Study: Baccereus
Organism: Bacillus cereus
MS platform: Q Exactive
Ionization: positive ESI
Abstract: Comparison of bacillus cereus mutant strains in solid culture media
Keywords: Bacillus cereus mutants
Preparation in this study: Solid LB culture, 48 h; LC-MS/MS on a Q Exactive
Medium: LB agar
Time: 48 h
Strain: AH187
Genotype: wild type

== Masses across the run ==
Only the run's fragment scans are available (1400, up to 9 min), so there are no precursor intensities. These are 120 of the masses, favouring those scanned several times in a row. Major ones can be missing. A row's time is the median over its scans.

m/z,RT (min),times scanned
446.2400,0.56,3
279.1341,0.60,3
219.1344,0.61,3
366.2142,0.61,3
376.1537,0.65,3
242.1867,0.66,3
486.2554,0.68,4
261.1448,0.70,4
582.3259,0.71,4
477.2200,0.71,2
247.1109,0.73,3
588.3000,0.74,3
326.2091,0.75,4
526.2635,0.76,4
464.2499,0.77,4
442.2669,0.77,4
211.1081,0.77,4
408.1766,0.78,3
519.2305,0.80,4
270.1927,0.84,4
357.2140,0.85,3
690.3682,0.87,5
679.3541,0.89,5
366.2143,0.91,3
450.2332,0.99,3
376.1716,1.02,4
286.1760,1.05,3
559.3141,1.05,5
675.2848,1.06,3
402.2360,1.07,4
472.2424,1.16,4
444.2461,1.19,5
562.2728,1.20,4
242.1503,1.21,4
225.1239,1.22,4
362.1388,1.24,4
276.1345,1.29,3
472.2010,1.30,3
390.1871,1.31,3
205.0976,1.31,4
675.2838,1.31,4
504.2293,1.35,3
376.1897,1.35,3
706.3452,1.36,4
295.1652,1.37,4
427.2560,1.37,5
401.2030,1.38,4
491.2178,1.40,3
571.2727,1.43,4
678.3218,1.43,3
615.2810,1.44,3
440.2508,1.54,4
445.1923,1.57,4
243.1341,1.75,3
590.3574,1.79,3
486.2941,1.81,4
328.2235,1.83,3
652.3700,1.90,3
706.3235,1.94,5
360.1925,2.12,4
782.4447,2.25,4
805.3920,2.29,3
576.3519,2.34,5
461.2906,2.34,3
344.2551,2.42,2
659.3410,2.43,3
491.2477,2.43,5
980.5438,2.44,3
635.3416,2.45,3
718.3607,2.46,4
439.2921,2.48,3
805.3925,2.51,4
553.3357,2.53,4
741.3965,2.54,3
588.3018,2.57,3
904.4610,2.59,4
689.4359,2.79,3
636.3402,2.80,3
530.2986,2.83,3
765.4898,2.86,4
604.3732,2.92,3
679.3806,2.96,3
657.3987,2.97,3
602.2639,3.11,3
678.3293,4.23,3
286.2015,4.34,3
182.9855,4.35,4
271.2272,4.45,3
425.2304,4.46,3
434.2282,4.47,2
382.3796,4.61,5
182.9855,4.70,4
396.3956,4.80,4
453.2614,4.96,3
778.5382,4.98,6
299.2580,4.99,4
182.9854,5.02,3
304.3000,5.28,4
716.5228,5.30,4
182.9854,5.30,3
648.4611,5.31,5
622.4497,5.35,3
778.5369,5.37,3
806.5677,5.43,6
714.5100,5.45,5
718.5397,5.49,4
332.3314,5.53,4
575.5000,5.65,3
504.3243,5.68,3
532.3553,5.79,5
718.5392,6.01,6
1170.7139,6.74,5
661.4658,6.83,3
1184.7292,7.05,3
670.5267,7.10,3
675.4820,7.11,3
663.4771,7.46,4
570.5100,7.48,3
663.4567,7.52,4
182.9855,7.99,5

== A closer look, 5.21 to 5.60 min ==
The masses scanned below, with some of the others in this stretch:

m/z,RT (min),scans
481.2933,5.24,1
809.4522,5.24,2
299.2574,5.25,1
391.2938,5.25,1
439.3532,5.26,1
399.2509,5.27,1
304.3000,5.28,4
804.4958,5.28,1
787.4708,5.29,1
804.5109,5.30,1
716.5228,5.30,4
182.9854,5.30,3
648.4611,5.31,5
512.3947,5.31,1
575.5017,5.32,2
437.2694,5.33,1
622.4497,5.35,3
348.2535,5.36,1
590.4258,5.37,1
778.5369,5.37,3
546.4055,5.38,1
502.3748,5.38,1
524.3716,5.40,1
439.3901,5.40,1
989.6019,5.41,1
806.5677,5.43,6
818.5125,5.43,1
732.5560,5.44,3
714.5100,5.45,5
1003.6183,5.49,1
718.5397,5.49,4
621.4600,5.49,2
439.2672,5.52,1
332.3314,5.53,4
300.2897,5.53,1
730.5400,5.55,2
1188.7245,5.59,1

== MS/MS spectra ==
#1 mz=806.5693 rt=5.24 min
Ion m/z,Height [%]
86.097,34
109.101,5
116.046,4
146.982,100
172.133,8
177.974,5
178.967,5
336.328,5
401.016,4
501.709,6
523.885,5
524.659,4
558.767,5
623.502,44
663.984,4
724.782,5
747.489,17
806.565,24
Best ion formula, uncertain: C44H82NNaO8P+. Likely class: Glycerophospholipids.
Peak formulas, by exact mass: 86.097 C5H12N+ | 109.101 C8H13+ | 146.982 C2H5NaO4P+ | 172.133 C9H18NO2+ | 806.565 C44H82NNaO8P+ precursor

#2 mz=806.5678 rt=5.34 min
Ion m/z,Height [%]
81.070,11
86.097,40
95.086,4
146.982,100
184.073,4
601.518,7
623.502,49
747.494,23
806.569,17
C44H82NNaO8P+; most likely C44H82NO8P as [M+Na]+. No structure assigned.
Peak formulas, by exact mass: 81.070 C6H9+ | 86.097 C5H12N+ | 146.982 C2H5NaO4P+ | 747.494 C41H73NaO8P+ (loss of C3H9N) | 806.569 C44H82NNaO8P+ precursor

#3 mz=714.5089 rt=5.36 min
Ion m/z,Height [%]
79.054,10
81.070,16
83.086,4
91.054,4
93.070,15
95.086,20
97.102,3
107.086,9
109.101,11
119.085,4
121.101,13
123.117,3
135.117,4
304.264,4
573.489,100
Lipid: PE 34:3 (C39H72NO8P, [M+H]+). Only the total of carbons and double bonds is known.
Peak formulas, by exact mass: 79.054 C6H7+ | 81.070 C6H9+ | 93.070 C7H9+ | 95.086 C7H11+ | 107.086 C8H11+ | 109.101 C8H13+ | 119.085 C9H11+ | 121.101 C9H13+ | 135.117 C10H15+ | 573.489 C37H65O4+ (loss of C2H8NO4P)

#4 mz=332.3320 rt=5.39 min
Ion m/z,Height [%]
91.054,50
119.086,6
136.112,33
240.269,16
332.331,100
Composition C23H42N+; not identified further. Likely class: Benzene and substituted derivatives.
Peak formulas, by exact mass: 91.054 C7H7+ | 119.086 C9H11+ | 136.112 C9H14N+ (loss of C14H28) | 240.269 C16H34N+ (loss of C7H8) | 332.331 C23H42N+ precursor

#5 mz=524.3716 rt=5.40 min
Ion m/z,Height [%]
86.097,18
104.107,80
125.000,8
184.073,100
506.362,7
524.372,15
Level 3: LPC 18:0 | C26H54NO7P | [M+H]+. Branching and the place of the chain on the backbone are not determined.
Peak formulas, by exact mass: 86.097 C5H12N+ | 104.107 C5H14NO+ | 125.000 C2H6O4P+ | 184.073 C5H15NO4P+ | 506.362 C26H53NO6P+ (loss of H2O) | 524.372 C26H55NO7P+ precursor

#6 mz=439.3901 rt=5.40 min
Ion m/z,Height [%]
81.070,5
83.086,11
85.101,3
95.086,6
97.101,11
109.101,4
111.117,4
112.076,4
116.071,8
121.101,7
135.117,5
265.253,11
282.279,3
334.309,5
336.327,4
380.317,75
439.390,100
Composition C26H51N2O3+; not identified further.
Peak formulas, by exact mass: 81.070 C6H9+ | 83.086 C6H11+ | 95.086 C7H11+ | 97.101 C7H13+ | 109.101 C8H13+ | 111.117 C8H15+ | 112.076 C6H10NO+ | 116.071 C5H10NO2+ | 121.101 C9H13+ | 135.117 C10H15+ | 265.253 C18H33O+ (loss of C8H18N2O2) | 282.279 C18H36NO+ (loss of C8H15NO2) | 336.327 C22H42NO+ (loss of C4H9NO2) | 380.317 C23H42NO3+ (loss of C3H9N) | 439.390 C26H51N2O3+ precursor

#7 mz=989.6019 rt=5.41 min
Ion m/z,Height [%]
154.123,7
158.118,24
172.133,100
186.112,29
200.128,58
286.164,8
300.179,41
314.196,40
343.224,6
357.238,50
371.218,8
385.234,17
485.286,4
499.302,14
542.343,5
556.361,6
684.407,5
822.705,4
Fragments with one fitting formula: 172.133 C9H18NO2+, 158.118 C8H16NO2+, 154.123 C9H16NO+.

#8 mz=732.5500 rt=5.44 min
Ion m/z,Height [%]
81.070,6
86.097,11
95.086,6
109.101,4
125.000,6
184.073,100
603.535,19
Fragments with one fitting formula: 95.086 C7H11+, 86.097 C5H12N+, 81.070 C6H9+.

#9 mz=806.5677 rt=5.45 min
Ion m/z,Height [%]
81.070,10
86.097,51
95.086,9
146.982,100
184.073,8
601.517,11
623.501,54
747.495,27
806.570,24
C44H82NNaO8P+; most likely C44H82NO8P as [M+Na]+. No structure assigned. Likely class: Glycerophospholipids.
Peak formulas, by exact mass: 81.070 C6H9+ | 86.097 C5H12N+ | 95.086 C7H11+ | 146.982 C2H5NaO4P+ | 601.517 C37H70NaO4+ | 747.495 C41H73NaO8P+ (loss of C3H9N) | 806.570 C44H82NNaO8P+ precursor

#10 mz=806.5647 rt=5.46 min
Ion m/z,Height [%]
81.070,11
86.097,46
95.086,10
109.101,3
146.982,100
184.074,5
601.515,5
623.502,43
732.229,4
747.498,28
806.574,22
C44H82NNaO8P+; most likely C44H82NO8P as [M+Na]+. No structure assigned.
Peak formulas, by exact mass: 81.070 C6H9+ | 86.097 C5H12N+ | 95.086 C7H11+ | 146.982 C2H5NaO4P+ | 806.574 C44H82NNaO8P+ precursor

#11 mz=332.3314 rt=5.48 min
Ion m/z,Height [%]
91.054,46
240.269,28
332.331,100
[M]+ of C23H42N; a weak lead is Benzyl-dimethyl-tetradecylammonium, CCCCCCCCCCCCCC[N+](C)(C)Cc1ccccc1 or something close to it. Likely class: Benzene and substituted derivatives.
Peak formulas, by exact mass: 91.054 C7H7+ | 240.269 C16H34N+ (loss of C7H8) | 332.331 C23H42N+ precursor

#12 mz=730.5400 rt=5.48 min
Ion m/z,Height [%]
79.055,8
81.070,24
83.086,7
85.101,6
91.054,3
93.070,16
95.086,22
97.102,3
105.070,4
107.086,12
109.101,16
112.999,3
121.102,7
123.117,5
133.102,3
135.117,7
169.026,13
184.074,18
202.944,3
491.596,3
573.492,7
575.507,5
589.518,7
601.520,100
Composition C40H77NO8P+; not identified further. Likely class: Glycerophospholipids.
Peak formulas, by exact mass: 79.055 C6H7+ | 81.070 C6H9+ | 83.086 C6H11+ | 85.101 C6H13+ | 93.070 C7H9+ | 95.086 C7H11+ | 105.070 C8H9+ | 107.086 C8H11+ | 109.101 C8H13+ | 121.102 C9H13+ | 123.117 C9H15+ | 135.117 C10H15+ | 169.026 C4H10O5P+ | 184.074 C5H15NO4P+ | 589.518 C38H69O4+ (loss of C2H8NO4P) | 601.520 C39H69O4+

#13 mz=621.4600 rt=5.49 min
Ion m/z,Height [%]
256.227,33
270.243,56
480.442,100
Tentative formulas, best first: C34H61N4O6+, score 0.34.

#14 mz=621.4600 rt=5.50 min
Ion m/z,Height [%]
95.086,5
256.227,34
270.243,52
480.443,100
Fragments with one fitting formula: 95.086 C7H11+. Tentative formulas, best first: C34H61N4O6+, score 0.39.

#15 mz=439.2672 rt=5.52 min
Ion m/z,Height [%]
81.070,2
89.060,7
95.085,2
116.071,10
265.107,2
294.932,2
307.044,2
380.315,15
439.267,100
Fragments with one fitting formula: 116.071 C5H10NO2+, 95.085 C7H11+, 89.060 C4H9O2+, 81.070 C6H9+.

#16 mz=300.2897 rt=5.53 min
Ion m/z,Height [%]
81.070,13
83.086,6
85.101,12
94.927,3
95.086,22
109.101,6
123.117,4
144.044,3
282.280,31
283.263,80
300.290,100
[M+H]+ of C18H37NO2; probably Palmitoylethanolamide, CCCCCCCCCCCCCCCC(=O)NCCO or a near isomer. Likely class: Organonitrogen compounds.
Peak formulas, by exact mass: 81.070 C6H9+ | 83.086 C6H11+ | 85.101 C6H13+ | 95.086 C7H11+ | 109.101 C8H13+ | 123.117 C9H15+ | 282.280 C18H36NO+ (loss of H2O) | 283.263 C18H35O2+ (loss of NH3) | 300.290 C18H38NO2+ precursor

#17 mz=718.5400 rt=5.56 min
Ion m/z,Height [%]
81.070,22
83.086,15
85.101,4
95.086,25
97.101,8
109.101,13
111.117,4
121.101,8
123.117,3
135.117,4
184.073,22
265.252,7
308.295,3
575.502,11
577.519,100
Composition C39H77NO8P+; not identified further. Likely class: Glycerophospholipids.
Peak formulas, by exact mass: 81.070 C6H9+ | 83.086 C6H11+ | 95.086 C7H11+ | 97.101 C7H13+ | 109.101 C8H13+ | 121.101 C9H13+ | 184.073 C5H15NO4P+ | 265.252 C18H33O+ | 575.502 C37H67O4+ | 577.519 C37H69O4+ (loss of C2H8NO4P)

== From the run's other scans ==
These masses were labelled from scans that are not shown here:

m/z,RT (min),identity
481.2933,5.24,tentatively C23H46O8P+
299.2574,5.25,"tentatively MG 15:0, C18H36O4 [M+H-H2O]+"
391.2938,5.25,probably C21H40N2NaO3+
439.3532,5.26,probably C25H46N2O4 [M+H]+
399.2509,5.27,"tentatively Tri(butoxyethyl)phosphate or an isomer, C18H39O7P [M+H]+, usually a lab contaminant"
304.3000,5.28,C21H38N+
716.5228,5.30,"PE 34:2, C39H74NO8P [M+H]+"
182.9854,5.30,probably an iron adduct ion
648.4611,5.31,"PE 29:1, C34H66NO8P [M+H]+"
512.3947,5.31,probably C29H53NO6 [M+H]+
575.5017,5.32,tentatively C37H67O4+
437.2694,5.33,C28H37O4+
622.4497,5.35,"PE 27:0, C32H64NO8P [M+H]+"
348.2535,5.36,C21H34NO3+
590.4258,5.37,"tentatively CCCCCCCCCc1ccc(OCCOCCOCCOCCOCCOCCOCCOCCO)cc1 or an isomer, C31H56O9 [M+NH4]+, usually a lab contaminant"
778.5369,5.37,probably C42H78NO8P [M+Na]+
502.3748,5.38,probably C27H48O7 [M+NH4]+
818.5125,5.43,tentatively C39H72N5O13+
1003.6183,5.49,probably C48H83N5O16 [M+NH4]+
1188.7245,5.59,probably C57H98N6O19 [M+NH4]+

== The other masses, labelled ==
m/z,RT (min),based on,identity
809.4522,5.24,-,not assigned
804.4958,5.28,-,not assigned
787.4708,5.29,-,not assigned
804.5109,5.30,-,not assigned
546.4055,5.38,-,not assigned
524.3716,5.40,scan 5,"LPC 18:0, C26H54NO7P [M+H]+"
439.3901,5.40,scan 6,C26H51N2O3+
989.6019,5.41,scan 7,not assigned
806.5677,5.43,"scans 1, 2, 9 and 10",probably C44H82NO8P [M+Na]+
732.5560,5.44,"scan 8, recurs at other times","not assigned (perhaps background, or a peak's tail)"
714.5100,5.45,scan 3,"PE 34:3, C39H72NO8P [M+H]+"
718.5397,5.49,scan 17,C39H77NO8P+
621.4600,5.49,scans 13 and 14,not assigned
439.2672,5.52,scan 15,not assigned
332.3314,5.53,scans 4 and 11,"tentatively Benzyl-dimethyl-tetradecylammonium or an isomer, C23H42N [M]+, usually a lab contaminant"
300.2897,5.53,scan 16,"likely Palmitoylethanolamide or an isomer, C18H37NO2 [M+H]+"
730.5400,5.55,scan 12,C40H77NO8P+